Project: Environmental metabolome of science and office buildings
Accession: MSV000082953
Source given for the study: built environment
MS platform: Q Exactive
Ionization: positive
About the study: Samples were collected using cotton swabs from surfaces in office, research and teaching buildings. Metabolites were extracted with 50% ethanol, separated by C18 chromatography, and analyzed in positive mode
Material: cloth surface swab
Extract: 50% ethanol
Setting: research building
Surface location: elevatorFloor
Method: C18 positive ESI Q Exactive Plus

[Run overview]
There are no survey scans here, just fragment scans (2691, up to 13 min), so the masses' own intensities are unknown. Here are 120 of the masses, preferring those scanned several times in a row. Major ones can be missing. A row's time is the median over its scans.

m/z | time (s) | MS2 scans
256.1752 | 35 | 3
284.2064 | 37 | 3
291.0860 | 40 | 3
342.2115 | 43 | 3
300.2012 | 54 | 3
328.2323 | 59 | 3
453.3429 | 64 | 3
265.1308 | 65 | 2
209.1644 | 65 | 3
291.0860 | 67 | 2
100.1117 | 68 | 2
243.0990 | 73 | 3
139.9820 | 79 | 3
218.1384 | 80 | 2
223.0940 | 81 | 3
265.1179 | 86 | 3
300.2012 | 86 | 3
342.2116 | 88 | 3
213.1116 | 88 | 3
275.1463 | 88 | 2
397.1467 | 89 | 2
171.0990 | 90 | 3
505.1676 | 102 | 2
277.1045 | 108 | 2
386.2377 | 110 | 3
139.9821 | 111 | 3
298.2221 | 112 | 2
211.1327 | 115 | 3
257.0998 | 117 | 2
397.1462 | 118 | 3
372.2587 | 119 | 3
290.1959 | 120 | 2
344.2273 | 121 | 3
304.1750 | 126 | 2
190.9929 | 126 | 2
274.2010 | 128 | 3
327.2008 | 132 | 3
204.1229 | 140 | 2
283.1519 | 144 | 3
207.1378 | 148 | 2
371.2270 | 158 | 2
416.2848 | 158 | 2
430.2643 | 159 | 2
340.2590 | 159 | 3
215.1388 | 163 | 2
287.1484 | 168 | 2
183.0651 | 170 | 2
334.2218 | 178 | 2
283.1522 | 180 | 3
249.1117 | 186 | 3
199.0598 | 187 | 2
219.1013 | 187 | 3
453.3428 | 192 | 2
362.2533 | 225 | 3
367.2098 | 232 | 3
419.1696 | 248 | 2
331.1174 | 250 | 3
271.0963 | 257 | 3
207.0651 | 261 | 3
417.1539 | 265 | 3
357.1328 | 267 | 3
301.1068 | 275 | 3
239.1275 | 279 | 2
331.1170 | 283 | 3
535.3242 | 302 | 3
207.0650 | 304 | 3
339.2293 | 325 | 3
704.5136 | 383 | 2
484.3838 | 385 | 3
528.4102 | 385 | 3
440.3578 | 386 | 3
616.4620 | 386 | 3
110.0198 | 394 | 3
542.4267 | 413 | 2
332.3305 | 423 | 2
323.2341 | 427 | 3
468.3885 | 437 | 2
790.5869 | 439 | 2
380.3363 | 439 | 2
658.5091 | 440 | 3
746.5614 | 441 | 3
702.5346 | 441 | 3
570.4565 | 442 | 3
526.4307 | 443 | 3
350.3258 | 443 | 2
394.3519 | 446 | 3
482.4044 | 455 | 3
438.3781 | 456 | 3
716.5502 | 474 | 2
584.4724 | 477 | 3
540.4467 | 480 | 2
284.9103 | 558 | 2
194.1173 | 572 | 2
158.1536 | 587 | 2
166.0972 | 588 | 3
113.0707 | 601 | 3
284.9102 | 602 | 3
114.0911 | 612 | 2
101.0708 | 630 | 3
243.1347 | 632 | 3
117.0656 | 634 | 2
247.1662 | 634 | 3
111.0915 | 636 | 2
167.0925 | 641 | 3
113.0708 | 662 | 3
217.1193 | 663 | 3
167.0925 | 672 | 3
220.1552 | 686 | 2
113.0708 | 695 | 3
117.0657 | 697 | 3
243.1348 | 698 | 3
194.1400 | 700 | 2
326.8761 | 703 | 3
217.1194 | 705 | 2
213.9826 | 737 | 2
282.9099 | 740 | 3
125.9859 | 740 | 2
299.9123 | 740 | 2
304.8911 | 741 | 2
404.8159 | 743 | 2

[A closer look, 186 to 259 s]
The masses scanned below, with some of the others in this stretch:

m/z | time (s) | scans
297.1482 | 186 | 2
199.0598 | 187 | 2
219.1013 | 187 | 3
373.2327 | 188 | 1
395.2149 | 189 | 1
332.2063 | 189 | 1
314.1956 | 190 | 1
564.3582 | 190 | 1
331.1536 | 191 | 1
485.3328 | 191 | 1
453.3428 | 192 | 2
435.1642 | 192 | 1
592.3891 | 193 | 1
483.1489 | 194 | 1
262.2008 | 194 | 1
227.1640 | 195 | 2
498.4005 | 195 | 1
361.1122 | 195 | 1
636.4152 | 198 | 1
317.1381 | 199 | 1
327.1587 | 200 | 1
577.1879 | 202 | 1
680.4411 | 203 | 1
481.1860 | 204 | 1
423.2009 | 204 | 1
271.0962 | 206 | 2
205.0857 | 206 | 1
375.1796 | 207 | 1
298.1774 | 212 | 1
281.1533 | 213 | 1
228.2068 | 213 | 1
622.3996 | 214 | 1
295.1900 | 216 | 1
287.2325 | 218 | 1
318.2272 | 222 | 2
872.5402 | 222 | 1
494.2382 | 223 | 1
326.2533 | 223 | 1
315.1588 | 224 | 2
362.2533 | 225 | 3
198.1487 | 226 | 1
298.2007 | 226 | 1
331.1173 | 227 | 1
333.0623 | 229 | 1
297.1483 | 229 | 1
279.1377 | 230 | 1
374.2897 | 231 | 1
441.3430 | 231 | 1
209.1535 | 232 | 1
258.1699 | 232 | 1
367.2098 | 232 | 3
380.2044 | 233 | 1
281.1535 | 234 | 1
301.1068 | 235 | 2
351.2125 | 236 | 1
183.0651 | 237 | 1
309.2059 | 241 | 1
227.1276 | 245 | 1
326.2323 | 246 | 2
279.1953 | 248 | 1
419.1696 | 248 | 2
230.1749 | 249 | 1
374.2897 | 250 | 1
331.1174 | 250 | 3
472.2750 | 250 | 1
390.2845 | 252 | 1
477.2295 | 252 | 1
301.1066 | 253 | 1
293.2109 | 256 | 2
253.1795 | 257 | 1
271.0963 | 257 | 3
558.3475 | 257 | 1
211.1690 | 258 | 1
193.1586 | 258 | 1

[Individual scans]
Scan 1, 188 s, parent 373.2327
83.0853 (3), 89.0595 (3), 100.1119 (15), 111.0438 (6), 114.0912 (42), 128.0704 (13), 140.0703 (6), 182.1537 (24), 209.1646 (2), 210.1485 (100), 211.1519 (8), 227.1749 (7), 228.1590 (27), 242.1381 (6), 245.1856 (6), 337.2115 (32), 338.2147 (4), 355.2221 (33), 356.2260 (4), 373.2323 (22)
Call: Likely O=C(O)CCCCC(=O)NCCCCCCNC(=O)CCCCC(=O)O (C18H32N2O6, [M+H]+).
Peaks: 373.2323 C18H33N2O6+ (precursor) | 355.2221 C18H31N2O5+ | 337.2115 C18H29N2O4+ | 245.1856 C12H25N2O3+ (*NCCCCCCNC(=O)CCCCC(=O)O) | 242.1381 C12H20NO4+ | 228.1590 C12H22NO3+ (*CCCCCCNC(=O)CCCCC(=O)O) | 227.1749 C12H23N2O2+ | 210.1485 C12H20NO2+ | 182.1537 C11H20NO+ | 140.0703 C7H10NO2+ | 128.0704 C6H10NO2+ | 114.0912 C6H12NO+ | 111.0438 C6H7O2+ | 100.1119 C6H14N+
Ranked candidates for C18H32N2O6 [M+H]+: O=C(O)CCCCC(=O)NCCCCCCNC(=O)CCCCC(=O)O: 75% | something else: 25%

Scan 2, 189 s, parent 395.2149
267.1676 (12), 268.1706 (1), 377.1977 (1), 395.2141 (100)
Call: Appears at about the same time as scan 1, and the two masses fit one molecule, C18H32N2O6, as [M+H]+ there and [M+Na]+ here. That would make the ion C18H32N2NaO6+.
Peaks: 395.2141 C18H32N2NaO6+ (precursor) | 267.1676 C12H24N2NaO3+
Ranked candidates for C18H32N2O6 [M+Na]+: O=C(O)CCCCC(=O)NCCCCCCNC(=O)CCCCC(=O)O: 20% | something else: 80%

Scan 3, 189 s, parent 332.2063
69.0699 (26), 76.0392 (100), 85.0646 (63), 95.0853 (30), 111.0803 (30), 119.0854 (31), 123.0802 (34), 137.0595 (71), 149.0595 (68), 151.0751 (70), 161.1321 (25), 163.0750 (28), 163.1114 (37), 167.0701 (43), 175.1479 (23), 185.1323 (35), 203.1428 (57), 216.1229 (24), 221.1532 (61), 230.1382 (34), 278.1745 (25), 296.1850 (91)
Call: Ion formula probably C16H30NO6+.
Peaks: 296.1850 C16H26NO4+ | 278.1745 C16H24NO3+ | 230.1382 C11H20NO4+ | 221.1532 C14H21O2+ | 216.1229 C10H18NO4+ | 203.1428 C14H19O+ | 185.1323 C14H17+ | 175.1479 C13H19+ | 167.0701 C9H11O3+ | 163.1114 C11H15O+ | 163.0750 C10H11O2+ | 161.1321 C12H17+ | 151.0751 C9H11O2+ | 149.0595 C9H9O2+ | 137.0595 C8H9O2+ | 123.0802 C8H11O+ | 119.0854 C9H11+ | 111.0803 C7H11O+ | 95.0853 C7H11+ | 85.0646 C5H9O+ | 76.0392 C2H6NO2+ | 69.0699 C5H9+

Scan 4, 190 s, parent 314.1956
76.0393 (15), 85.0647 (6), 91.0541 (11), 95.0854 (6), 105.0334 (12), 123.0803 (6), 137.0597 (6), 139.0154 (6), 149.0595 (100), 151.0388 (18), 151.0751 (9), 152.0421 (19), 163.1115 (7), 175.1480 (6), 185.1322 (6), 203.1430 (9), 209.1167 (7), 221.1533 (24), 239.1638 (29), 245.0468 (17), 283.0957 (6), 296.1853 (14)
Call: Ion formula probably C16H28NO5+. Another ion of the same compound would help confirm this.
Peaks: 296.1853 C16H26NO4+ | 239.1638 C14H23O3+ | 221.1533 C14H21O2+ | 209.1167 C12H17O3+ | 203.1430 C14H19O+ | 185.1322 C14H17+ | 175.1480 C13H19+ | 163.1115 C11H15O+ | 151.0751 C9H11O2+ | 151.0388 C8H7O3+ | 149.0595 C9H9O2+ | 137.0597 C8H9O2+ | 123.0803 C8H11O+ | 105.0334 C7H5O+ | 95.0854 C7H11+ | 91.0541 C7H7+ | 85.0647 C5H9O+ | 76.0393 C2H6NO2+

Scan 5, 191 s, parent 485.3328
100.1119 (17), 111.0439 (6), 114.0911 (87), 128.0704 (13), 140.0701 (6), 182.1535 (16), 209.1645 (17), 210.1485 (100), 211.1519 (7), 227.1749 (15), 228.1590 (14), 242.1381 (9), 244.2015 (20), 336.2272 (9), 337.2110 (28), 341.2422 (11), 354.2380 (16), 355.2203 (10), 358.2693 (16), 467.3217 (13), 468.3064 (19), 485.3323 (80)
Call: Likely formula C24H44N4O6 ([M+H]+, ion C24H45N4O6+). Likely class: Fatty Acyls.
Peaks: 485.3323 C24H45N4O6+ (precursor) | 468.3064 C24H42N3O6+ | 467.3217 C24H43N4O5+ | 358.2693 C18H36N3O4+ | 354.2380 C18H32N3O4+ | 341.2422 C18H33N2O4+ | 337.2110 C18H29N2O4+ | 336.2272 C18H30N3O3+ | 244.2015 C12H26N3O2+ | 242.1381 C12H20NO4+ | 228.1590 C12H22NO3+ | 227.1749 C12H23N2O2+ | 210.1485 C12H20NO2+ | 209.1645 C12H21N2O+ | 182.1535 C11H20NO+ | 140.0701 C7H10NO2+ | 128.0704 C6H10NO2+ | 114.0911 C6H12NO+ | 111.0439 C6H7O2+ | 100.1119 C6H14N+

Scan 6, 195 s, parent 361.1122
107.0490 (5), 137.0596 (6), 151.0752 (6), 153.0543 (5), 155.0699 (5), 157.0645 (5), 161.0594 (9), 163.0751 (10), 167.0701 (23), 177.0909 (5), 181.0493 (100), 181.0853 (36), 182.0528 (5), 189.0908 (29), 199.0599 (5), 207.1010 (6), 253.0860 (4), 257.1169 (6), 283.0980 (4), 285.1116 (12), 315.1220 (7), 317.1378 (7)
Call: Likely formula C15H20O10 ([M+H]+, ion C15H21O10+).
Peaks: 207.1010 C12H15O3+ | 199.0599 C9H11O5+ | 189.0908 C12H13O2+ | 181.0853 C10H13O3+ | 181.0493 C9H9O4+ | 177.0909 C11H13O2+ | 167.0701 C9H11O3+ | 163.0751 C10H11O2+ | 161.0594 C10H9O2+ | 157.0645 C11H9O+ | 155.0699 C8H11O3+ | 153.0543 C8H9O3+ | 151.0752 C9H11O2+ | 137.0596 C8H9O2+ | 107.0490 C7H7O+
Ranked candidates for C15H20O10 [M+H]+: COc1cc(C(=O)OCC2OC(O)C(O)C(O)C2O)cc(OC)c1O: 29% | Benzoic acid + 1O, 2MeO, O-Hex, COc1cc(C(=O)OC2OC(CO)C(O)C(O)C2O)cc(OC)c1O: 3% | syringoylglucose, COc1cc(C(=O)C(=O)C(O)C(O)C(O)C(O)CO)cc(OC)c1O: 3% | something else: 65%

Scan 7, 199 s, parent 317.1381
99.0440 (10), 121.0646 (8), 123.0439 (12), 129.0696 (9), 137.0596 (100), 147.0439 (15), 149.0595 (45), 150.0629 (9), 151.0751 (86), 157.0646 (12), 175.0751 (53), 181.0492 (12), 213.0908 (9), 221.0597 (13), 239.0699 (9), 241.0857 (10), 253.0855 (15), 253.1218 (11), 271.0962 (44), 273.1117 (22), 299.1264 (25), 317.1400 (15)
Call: Composition C18H21O5+; not identified further.
Peaks: 317.1400 C18H21O5+ (precursor) | 299.1264 C18H19O4+ | 273.1117 C16H17O4+ | 271.0962 C16H15O4+ | 253.1218 C17H17O2+ | 253.0855 C16H13O3+ | 241.0857 C15H13O3+ | 239.0699 C15H11O3+ | 221.0597 C15H9O2+ | 213.0908 C14H13O2+ | 181.0492 C9H9O4+ | 175.0751 C11H11O2+ | 157.0646 C11H9O+ | 151.0751 C9H11O2+ | 149.0595 C9H9O2+ | 147.0439 C9H7O2+ | 137.0596 C8H9O2+ | 129.0696 C10H9+ | 123.0439 C7H7O2+ | 121.0646 C8H9O+ | 99.0440 C5H7O2+

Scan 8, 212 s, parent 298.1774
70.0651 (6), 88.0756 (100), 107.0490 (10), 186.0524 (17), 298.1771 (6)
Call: Low-mass fragments fit 107.0490 C7H7O+, 88.0756 C4H10NO+, 70.0651 C4H8N+. Ranked ion formulas (unconfirmed): C12H29NO5P+ 0.11.

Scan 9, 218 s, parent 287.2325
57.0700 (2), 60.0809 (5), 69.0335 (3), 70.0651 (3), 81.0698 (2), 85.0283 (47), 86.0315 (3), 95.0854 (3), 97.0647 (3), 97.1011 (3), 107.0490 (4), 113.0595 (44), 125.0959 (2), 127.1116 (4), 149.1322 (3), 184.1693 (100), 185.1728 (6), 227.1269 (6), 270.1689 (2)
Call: Composition C15H31N2O3+; not identified further.
Peaks: 184.1693 C11H22NO+ | 127.1116 C8H15O+ | 113.0595 C6H9O2+ | 85.0283 C4H5O2+ | 60.0809 C3H10N+
Ranked candidates for C15H30N2O3 [M+H]+: carboxymethyl-dimethyl-[3-(octanoylamino)propyl]azanium, CCCCCCCC(=O)NCCC[N+](C)(C)CC(=O)[O-]: 23% | something else: 77%

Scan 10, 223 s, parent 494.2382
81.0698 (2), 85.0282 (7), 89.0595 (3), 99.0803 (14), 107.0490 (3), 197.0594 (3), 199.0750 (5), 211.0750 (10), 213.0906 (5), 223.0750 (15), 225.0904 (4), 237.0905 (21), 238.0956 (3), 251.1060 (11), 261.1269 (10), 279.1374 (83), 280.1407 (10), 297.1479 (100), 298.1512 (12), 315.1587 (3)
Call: Likely formula C25H32O9 ([M+NH4]+, ion C25H36NO9+).
Peaks: 297.1479 C19H21O3+ | 261.1269 C19H17O+ | 251.1060 C17H15O2+ | 237.0905 C16H13O2+ | 225.0904 C15H13O2+ | 223.0750 C15H11O2+ | 213.0906 C14H13O2+ | 211.0750 C14H11O2+ | 199.0750 C13H11O2+ | 99.0803 C6H11O+ | 85.0282 C4H5O2+

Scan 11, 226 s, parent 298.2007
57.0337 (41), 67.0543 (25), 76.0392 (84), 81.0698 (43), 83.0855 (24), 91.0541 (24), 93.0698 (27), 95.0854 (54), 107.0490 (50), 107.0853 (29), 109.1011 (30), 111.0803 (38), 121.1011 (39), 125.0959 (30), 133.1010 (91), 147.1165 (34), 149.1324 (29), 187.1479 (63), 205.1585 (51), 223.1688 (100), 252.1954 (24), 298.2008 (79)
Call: Composition C16H28NO4+; not identified further. Likely class: Carboxylic acids and derivatives.
Peaks: 298.2008 C16H28NO4+ (precursor) | 252.1954 C15H26NO2+ | 223.1688 C14H23O2+ | 205.1585 C14H21O+ | 187.1479 C14H19+ | 149.1324 C11H17+ | 147.1165 C11H15+ | 133.1010 C10H13+ | 125.0959 C8H13O+ | 121.1011 C9H13+ | 111.0803 C7H11O+ | 109.1011 C8H13+ | 107.0853 C8H11+ | 107.0490 C7H7O+ | 95.0854 C7H11+ | 93.0698 C7H9+ | 91.0541 C7H7+ | 83.0855 C6H11+ | 81.0698 C6H9+ | 76.0392 C2H6NO2+ | 67.0543 C5H7+ | 57.0337 C3H5O+

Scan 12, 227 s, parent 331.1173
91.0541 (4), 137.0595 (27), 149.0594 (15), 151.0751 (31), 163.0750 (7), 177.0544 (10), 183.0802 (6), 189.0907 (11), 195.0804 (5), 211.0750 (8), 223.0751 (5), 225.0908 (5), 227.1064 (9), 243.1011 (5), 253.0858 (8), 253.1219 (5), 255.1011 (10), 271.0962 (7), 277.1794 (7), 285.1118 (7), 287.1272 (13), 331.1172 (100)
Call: Composition C18H19O6+; not identified further.
Peaks: 331.1172 C18H19O6+ (precursor) | 287.1272 C17H19O4+ | 285.1118 C17H17O4+ | 271.0962 C16H15O4+ | 255.1011 C16H15O3+ | 253.1219 C17H17O2+ | 253.0858 C16H13O3+ | 243.1011 C15H15O3+ | 227.1064 C15H15O2+ | 225.0908 C15H13O2+ | 223.0751 C15H11O2+ | 211.0750 C14H11O2+ | 195.0804 C14H11O+ | 189.0907 C12H13O2+ | 183.0802 C13H11O+ | 177.0544 C10H9O3+ | 163.0750 C10H11O2+ | 151.0751 C9H11O2+ | 149.0594 C9H9O2+ | 137.0595 C8H9O2+ | 91.0541 C7H7+

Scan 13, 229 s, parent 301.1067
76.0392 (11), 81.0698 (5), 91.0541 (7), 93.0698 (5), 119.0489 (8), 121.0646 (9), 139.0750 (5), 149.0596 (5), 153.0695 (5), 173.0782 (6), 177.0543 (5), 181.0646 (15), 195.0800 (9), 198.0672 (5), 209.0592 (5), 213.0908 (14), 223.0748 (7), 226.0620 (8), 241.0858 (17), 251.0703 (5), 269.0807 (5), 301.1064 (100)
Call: Likely formula C17H16O5 ([M+H]+, ion C17H17O5+).
Peaks: 301.1064 C17H17O5+ (precursor) | 269.0807 C16H13O4+ | 251.0703 C16H11O3+ | 241.0858 C15H13O3+ | 226.0620 C14H10O3+• | 223.0748 C15H11O2+ | 213.0908 C14H13O2+ | 209.0592 C14H9O2+ | 198.0672 C13H10O2+• | 195.0800 C14H11O+ | 181.0646 C13H9O+ | 177.0543 C10H9O3+ | 153.0695 C12H9+ | 149.0596 C9H9O2+ | 139.0750 C8H11O2+ | 121.0646 C8H9O+ | 119.0489 C8H7O+ | 93.0698 C7H9+ | 91.0541 C7H7+ | 81.0698 C6H9+

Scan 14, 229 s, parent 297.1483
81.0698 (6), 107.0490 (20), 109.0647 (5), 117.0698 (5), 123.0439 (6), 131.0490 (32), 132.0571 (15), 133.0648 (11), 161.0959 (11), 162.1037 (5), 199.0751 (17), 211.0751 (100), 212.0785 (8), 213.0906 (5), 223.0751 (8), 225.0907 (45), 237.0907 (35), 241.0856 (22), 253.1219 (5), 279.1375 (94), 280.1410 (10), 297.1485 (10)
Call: Composition C19H21O3+; not identified further.
Peaks: 297.1485 C19H21O3+ (precursor) | 279.1375 C19H19O2+ | 253.1219 C17H17O2+ | 241.0856 C15H13O3+ | 237.0907 C16H13O2+ | 225.0907 C15H13O2+ | 223.0751 C15H11O2+ | 213.0906 C14H13O2+ | 211.0751 C14H11O2+ | 199.0751 C13H11O2+ | 161.0959 C11H13O+ | 133.0648 C9H9O+ | 132.0571 C9H8O+• | 131.0490 C9H7O+ | 123.0439 C7H7O2+ | 117.0698 C9H9+ | 109.0647 C7H9O+ | 107.0490 C7H7O+ | 81.0698 C6H9+

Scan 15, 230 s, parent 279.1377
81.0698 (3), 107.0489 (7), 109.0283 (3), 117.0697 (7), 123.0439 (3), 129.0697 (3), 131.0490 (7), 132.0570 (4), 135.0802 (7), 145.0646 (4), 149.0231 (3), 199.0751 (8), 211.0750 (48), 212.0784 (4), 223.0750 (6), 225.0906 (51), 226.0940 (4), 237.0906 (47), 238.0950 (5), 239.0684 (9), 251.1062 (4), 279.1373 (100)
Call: Composition C19H19O2+; not identified further.
Peaks: 279.1373 C19H19O2+ (precursor) | 251.1062 C17H15O2+ | 237.0906 C16H13O2+ | 225.0906 C15H13O2+ | 223.0750 C15H11O2+ | 211.0750 C14H11O2+ | 199.0751 C13H11O2+ | 145.0646 C10H9O+ | 135.0802 C9H11O+ | 131.0490 C9H7O+ | 129.0697 C10H9+ | 123.0439 C7H7O2+ | 117.0697 C9H9+ | 109.0283 C6H5O2+ | 107.0489 C7H7O+ | 81.0698 C6H9+

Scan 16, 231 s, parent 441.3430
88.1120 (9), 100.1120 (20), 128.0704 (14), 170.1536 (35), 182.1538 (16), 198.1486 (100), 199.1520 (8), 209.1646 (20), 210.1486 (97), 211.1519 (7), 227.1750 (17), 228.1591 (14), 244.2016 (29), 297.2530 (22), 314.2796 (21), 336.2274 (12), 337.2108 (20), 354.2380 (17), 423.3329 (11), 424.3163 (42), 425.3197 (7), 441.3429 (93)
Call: Likely formula C23H44N4O4 ([M+H]+, ion C23H45N4O4+).
Peaks: 441.3429 C23H45N4O4+ (precursor) | 424.3163 C23H42N3O4+ | 423.3329 C23H43N4O3+ | 354.2380 C18H32N3O4+ | 314.2796 C17H36N3O2+ | 297.2530 C17H33N2O2+ | 244.2016 C12H26N3O2+ | 228.1591 C12H22NO3+ | 227.1750 C12H23N2O2+ | 210.1486 C12H20NO2+ | 209.1646 C12H21N2O+ | 198.1486 C11H20NO2+ | 182.1538 C11H20NO+ | 170.1536 C10H20NO+ | 128.0704 C6H10NO2+ | 100.1120 C6H14N+ | 88.1120 C5H14N+

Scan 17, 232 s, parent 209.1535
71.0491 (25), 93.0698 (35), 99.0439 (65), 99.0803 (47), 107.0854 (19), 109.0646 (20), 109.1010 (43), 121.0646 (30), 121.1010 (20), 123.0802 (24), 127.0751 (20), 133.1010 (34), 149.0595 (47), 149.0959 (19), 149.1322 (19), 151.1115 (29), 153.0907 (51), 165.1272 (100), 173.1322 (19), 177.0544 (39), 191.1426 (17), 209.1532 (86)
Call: Composition C13H21O2+; not identified further.
Peaks: 209.1532 C13H21O2+ (precursor) | 191.1426 C13H19O+ | 173.1322 C13H17+ | 165.1272 C11H17O+ | 153.0907 C9H13O2+ | 151.1115 C10H15O+ | 149.1322 C11H17+ | 149.0959 C10H13O+ | 133.1010 C10H13+ | 127.0751 C7H11O2+ | 123.0802 C8H11O+ | 121.1010 C9H13+ | 121.0646 C8H9O+ | 109.1010 C8H13+ | 109.0646 C7H9O+ | 107.0854 C8H11+ | 99.0803 C6H11O+ | 99.0439 C5H7O2+ | 93.0698 C7H9+ | 71.0491 C4H7O+

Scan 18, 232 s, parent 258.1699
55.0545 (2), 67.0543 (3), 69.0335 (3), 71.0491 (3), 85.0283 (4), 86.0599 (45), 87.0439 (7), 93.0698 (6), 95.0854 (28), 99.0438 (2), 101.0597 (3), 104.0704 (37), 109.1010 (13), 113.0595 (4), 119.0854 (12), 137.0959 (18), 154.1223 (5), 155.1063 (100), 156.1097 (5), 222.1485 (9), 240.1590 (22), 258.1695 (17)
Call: Likely formula C13H23NO4 ([M+H]+, ion C13H24NO4+).
Peaks: 258.1695 C13H24NO4+ (precursor) | 240.1590 C13H22NO3+ | 222.1485 C13H20NO2+ | 155.1063 C9H15O2+ | 154.1223 C9H16NO+ | 137.0959 C9H13O+ | 119.0854 C9H11+ | 109.1010 C8H13+ | 104.0704 C4H10NO2+ | 95.0854 C7H11+ | 93.0698 C7H9+ | 87.0439 C4H7O2+ | 86.0599 C4H8NO+ | 85.0283 C4H5O2+

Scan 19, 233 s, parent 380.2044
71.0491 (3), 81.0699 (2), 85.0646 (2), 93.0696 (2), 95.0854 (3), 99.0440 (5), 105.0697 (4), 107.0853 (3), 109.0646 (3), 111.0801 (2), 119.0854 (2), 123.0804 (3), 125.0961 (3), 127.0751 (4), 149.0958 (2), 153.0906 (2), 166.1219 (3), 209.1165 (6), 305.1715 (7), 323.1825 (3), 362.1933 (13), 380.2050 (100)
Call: Mass differences fit H2O to 362.1933, C2H5NO2 to 305.1715. Low-mass fragments fit 149.0958 C10H13O+, 127.0751 C7H11O2+, 125.0961 C8H13O+, 123.0804 C8H11O+, 119.0854 C9H11+, 111.0801 C7H11O+, 109.0646 C7H9O+, 107.0853 C8H11+, 105.0697 C8H9+, 99.0440 C5H7O2+, 95.0854 C7H11+, 93.0696 C7H9+, 85.0646 C5H9O+, 81.0699 C6H9+, 71.0491 C4H7O+. Ranked ion formulas (unconfirmed): C18H31NNaO6+ 0.46.

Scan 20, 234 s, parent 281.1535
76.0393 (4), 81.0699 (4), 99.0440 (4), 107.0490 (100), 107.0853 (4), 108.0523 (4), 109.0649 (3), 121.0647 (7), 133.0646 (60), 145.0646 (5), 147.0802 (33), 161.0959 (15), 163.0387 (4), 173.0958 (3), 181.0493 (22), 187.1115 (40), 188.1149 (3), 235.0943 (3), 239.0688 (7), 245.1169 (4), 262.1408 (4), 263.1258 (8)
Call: Composition C19H21O2+; not identified further.
Peaks: 187.1115 C13H15O+ | 161.0959 C11H13O+ | 147.0802 C10H11O+ | 145.0646 C10H9O+ | 133.0646 C9H9O+ | 121.0647 C8H9O+ | 107.0853 C8H11+ | 107.0490 C7H7O+ | 81.0699 C6H9+

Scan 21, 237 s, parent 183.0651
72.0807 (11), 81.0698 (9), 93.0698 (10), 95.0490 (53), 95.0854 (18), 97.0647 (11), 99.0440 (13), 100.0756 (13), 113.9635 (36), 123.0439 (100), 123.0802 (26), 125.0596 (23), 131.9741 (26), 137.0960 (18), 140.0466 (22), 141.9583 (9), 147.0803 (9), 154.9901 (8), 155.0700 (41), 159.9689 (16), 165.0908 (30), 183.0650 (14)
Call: Likely formula C9H10O4 ([M+H]+, ion C9H11O4+).
Peaks: 183.0650 C9H11O4+ (precursor) | 155.0700 C8H11O3+ | 140.0466 C7H8O3+• | 125.0596 C7H9O2+ | 123.0439 C7H7O2+ | 99.0440 C5H7O2+ | 97.0647 C6H9O+ | 95.0854 C7H11+ | 95.0490 C6H7O+ | 93.0698 C7H9+ | 81.0698 C6H9+

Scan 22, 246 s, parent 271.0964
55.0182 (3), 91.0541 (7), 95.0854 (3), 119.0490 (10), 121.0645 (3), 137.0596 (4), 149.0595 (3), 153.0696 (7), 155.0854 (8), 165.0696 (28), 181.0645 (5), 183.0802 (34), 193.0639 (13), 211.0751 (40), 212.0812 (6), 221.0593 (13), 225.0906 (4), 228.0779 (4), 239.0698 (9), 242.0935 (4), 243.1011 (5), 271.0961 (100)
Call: Composition C16H15O4+; not identified further. Likely class: Stilbenes.
Peaks: 271.0961 C16H15O4+ (precursor) | 243.1011 C15H15O3+ | 242.0935 C15H14O3+• | 239.0698 C15H11O3+ | 228.0779 C14H12O3+• | 225.0906 C15H13O2+ | 221.0593 C15H9O2+ | 211.0751 C14H11O2+ | 193.0639 C14H9O+ | 183.0802 C13H11O+ | 181.0645 C13H9O+ | 165.0696 C13H9+ | 155.0854 C12H11+ | 153.0696 C12H9+ | 149.0595 C9H9O2+ | 137.0596 C8H9O2+ | 121.0645 C8H9O+ | 119.0490 C8H7O+ | 91.0541 C7H7+ | 55.0182 C3H3O+

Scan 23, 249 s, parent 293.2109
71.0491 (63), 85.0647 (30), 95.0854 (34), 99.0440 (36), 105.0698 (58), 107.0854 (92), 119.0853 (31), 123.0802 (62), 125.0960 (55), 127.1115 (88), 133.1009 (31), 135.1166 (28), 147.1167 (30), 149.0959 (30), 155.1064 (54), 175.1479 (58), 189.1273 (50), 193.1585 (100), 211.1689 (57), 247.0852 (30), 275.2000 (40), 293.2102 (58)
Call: Composition C18H29O3+; not identified further.
Peaks: 293.2102 C18H29O3+ (precursor) | 275.2000 C18H27O2+ | 211.1689 C13H23O2+ | 193.1585 C13H21O+ | 189.1273 C13H17O+ | 175.1479 C13H19+ | 155.1064 C9H15O2+ | 149.0959 C10H13O+ | 147.1167 C11H15+ | 135.1166 C10H15+ | 133.1009 C10H13+ | 127.1115 C8H15O+ | 125.0960 C8H13O+ | 123.0802 C8H11O+ | 119.0853 C9H11+ | 107.0854 C8H11+ | 105.0698 C8H9+ | 99.0440 C5H7O2+ | 95.0854 C7H11+ | 85.0647 C5H9O+ | 71.0491 C4H7O+

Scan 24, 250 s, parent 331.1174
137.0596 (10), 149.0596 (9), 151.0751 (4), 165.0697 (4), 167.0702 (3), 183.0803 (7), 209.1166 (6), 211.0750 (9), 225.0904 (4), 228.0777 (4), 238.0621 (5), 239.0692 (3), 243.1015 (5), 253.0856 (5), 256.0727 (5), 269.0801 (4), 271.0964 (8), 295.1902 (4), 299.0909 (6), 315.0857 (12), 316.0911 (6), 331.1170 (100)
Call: Composition C18H19O6+; not identified further.
Peaks: 331.1170 C18H19O6+ (precursor) | 315.0857 C17H15O6+ | 299.0909 C17H15O5+ | 271.0964 C16H15O4+ | 269.0801 C16H13O4+ | 256.0727 C15H12O4+• | 253.0856 C16H13O3+ | 243.1015 C15H15O3+ | 239.0692 C15H11O3+ | 238.0621 C15H10O3+• | 228.0777 C14H12O3+• | 225.0904 C15H13O2+ | 211.0750 C14H11O2+ | 183.0803 C13H11O+ | 167.0702 C9H11O3+ | 165.0697 C13H9+ | 151.0751 C9H11O2+ | 149.0596 C9H9O2+ | 137.0596 C8H9O2+

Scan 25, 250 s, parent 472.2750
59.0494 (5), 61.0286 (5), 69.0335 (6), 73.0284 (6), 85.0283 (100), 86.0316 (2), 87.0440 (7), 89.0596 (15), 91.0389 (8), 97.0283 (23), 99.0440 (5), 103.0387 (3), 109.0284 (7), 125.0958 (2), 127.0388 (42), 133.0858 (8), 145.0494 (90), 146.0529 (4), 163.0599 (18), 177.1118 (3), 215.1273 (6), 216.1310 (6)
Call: Likely formula C20H38O11 ([M+NH4]+, ion C20H42NO11+). Likely class: Fatty Acyls.
Peaks: 215.1273 C11H19O4+ | 163.0599 C6H11O5+ | 145.0494 C6H9O4+ | 133.0858 C6H13O3+ | 127.0388 C6H7O3+ | 109.0284 C6H5O2+ | 99.0440 C5H7O2+ | 97.0283 C5H5O2+ | 91.0389 C3H7O3+ | 89.0596 C4H9O2+ | 87.0440 C4H7O2+ | 85.0283 C4H5O2+ | 73.0284 C3H5O2+ | 69.0335 C4H5O+ | 61.0286 C2H5O2+ | 59.0494 C3H7O+
Ranked candidates for C20H38O11 [M+NH4]+: CCCCCCCCOC1OC(CO)C(OC2OC(CO)C(O)C(O)C2O)C(O)C1O: 18% | something else: 82%

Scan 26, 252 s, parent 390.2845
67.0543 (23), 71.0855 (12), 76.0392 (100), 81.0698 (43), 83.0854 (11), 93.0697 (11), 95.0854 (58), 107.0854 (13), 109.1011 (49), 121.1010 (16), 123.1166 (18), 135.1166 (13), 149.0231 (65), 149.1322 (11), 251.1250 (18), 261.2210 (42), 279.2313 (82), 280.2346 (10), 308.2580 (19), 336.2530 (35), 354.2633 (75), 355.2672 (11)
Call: Likely formula C20H39NO6 ([M+H]+, ion C20H40NO6+). Likely class: Carboxylic acids and derivatives.
Peaks: 354.2633 C20H36NO4+ | 336.2530 C20H34NO3+ | 308.2580 C19H34NO2+ | 279.2313 C18H31O2+ | 261.2210 C18H29O+ | 149.1322 C11H17+ | 149.0231 C8H5O3+ | 135.1166 C10H15+ | 123.1166 C9H15+ | 121.1010 C9H13+ | 109.1011 C8H13+ | 107.0854 C8H11+ | 95.0854 C7H11+ | 93.0697 C7H9+ | 83.0854 C6H11+ | 81.0698 C6H9+ | 76.0392 C2H6NO2+ | 71.0855 C5H11+ | 67.0543 C5H7+
Ranked candidates for C20H39NO6 [M+H]+: O=C(O)CNC(=O)CCCCCCCC(O)C(O)CCCCCCCCO (in silico): 12% | something else: 88%

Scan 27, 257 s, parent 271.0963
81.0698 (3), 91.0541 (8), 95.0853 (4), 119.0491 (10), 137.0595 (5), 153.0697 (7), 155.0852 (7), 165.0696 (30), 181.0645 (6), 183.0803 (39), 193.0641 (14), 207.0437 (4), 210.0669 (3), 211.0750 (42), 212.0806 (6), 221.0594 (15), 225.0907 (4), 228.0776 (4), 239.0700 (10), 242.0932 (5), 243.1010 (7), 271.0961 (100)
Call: Composition C16H15O4+; not identified further. Likely class: Stilbenes.
Peaks: 271.0961 C16H15O4+ (precursor) | 243.1010 C15H15O3+ | 242.0932 C15H14O3+• | 239.0700 C15H11O3+ | 228.0776 C14H12O3+• | 225.0907 C15H13O2+ | 221.0594 C15H9O2+ | 211.0750 C14H11O2+ | 193.0641 C14H9O+ | 183.0803 C13H11O+ | 181.0645 C13H9O+ | 165.0696 C13H9+ | 155.0852 C12H11+ | 153.0697 C12H9+ | 137.0595 C8H9O2+ | 119.0491 C8H7O+ | 91.0541 C7H7+ | 81.0698 C6H9+

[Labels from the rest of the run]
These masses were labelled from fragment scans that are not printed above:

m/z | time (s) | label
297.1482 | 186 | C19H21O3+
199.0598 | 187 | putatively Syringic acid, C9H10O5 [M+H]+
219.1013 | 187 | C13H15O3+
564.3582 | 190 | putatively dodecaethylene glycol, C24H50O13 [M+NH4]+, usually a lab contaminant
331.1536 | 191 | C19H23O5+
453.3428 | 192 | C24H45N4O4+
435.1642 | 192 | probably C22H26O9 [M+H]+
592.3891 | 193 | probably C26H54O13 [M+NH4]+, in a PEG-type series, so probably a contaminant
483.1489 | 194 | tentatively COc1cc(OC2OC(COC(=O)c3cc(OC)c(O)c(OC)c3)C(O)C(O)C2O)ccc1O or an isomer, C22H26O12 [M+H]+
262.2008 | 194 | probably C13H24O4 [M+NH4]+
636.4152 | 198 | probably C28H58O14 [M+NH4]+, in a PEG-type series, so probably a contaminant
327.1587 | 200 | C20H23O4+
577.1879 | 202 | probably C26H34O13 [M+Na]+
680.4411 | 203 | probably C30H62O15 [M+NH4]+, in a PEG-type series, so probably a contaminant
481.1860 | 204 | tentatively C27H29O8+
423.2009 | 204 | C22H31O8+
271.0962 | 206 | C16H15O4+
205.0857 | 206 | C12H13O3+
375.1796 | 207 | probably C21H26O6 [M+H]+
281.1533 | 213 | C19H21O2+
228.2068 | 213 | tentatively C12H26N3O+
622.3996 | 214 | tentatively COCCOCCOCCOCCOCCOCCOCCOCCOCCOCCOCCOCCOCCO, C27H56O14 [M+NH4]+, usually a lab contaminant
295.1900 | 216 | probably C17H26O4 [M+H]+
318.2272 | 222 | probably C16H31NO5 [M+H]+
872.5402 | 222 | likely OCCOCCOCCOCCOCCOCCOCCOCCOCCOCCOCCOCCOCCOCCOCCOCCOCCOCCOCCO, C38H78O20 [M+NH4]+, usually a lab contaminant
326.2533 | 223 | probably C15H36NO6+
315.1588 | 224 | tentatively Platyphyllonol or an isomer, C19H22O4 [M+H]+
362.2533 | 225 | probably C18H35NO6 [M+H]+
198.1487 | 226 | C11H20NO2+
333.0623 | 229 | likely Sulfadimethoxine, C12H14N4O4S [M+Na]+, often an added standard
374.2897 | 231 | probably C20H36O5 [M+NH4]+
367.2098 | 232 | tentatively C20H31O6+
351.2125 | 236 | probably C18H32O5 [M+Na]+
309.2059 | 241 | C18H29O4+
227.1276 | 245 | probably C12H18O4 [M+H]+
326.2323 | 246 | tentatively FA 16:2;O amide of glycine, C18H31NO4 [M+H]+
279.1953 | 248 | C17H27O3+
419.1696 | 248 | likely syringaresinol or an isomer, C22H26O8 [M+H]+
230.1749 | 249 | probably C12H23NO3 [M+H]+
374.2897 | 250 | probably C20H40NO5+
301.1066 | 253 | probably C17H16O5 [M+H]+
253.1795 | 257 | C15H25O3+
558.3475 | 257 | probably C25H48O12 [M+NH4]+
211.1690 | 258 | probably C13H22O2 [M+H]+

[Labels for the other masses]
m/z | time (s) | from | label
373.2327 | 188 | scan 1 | likely O=C(O)CCCCC(=O)NCCCCCCNC(=O)CCCCC(=O)O, C18H32N2O6 [M+H]+, usually a lab contaminant
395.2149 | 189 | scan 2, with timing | probably [M+Na]+ of the molecule that gives 373.2327 (likely O=C(O)CCCCC(=O)NCCCCCCNC(=O)CCCCC(=O)O), usually a lab contaminant
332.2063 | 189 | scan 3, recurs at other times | tentatively C16H30NO6+ (perhaps background, or a peak's tail)
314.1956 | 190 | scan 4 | tentatively C16H28NO5+
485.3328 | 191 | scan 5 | probably C24H44N4O6 [M+H]+
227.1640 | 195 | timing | probably [M+H-H2O]+ of the molecule that gives 262.2008 (C13H24O4)
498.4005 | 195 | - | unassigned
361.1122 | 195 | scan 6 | probably C15H20O10 [M+H]+
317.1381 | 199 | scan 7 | C18H21O5+
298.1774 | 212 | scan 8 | unassigned
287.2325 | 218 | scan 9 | C15H31N2O3+
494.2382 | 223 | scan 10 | probably C25H32O9 [M+NH4]+
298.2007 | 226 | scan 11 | C16H28NO4+
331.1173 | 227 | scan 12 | C18H19O6+
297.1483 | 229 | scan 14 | C19H21O3+
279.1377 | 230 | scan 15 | C19H19O2+
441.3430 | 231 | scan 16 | probably C23H44N4O4 [M+H]+
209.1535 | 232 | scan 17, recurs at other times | C13H21O2+ (perhaps background, or a peak's tail)
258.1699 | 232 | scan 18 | probably C13H23NO4 [M+H]+
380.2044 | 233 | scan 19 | unassigned
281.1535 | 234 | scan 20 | C19H21O2+
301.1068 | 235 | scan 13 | probably C17H16O5 [M+H]+
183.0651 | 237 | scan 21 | probably C9H10O4 [M+H]+
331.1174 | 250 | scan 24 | C18H19O6+
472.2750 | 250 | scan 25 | probably C20H38O11 [M+NH4]+
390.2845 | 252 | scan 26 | probably C20H39NO6 [M+H]+
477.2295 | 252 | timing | probably [M+Na]+ of the molecule that gives 472.2750 (C20H38O11)
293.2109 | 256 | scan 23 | C18H29O3+
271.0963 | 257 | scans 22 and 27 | C16H15O4+
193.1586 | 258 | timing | probably [M+H-H2O]+ of the molecule that gives 211.1690 (C13H22O2)

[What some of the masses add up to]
- At 188 s, 2 masses probably come from one molecule, likely O=C(O)CCCCC(=O)NCCCCCCNC(=O)CCCCC(=O)O (C18H32N2O6), usually a lab contaminant: 373.2327 [M+H]+ and 395.2149 [M+Na]+.
- At 194 s, 2 masses probably come from one molecule, C13H24O4: 262.2008 [M+NH4]+ and 227.1640 [M+H-H2O]+.
- At 250 s, 2 masses probably come from one molecule, C20H38O11: 472.2750 [M+NH4]+ and 477.2295 [M+Na]+.
- At 258 s, 2 masses probably come from one molecule, C13H22O2: 211.1690 [M+H]+ and 193.1586 [M+H-H2O]+.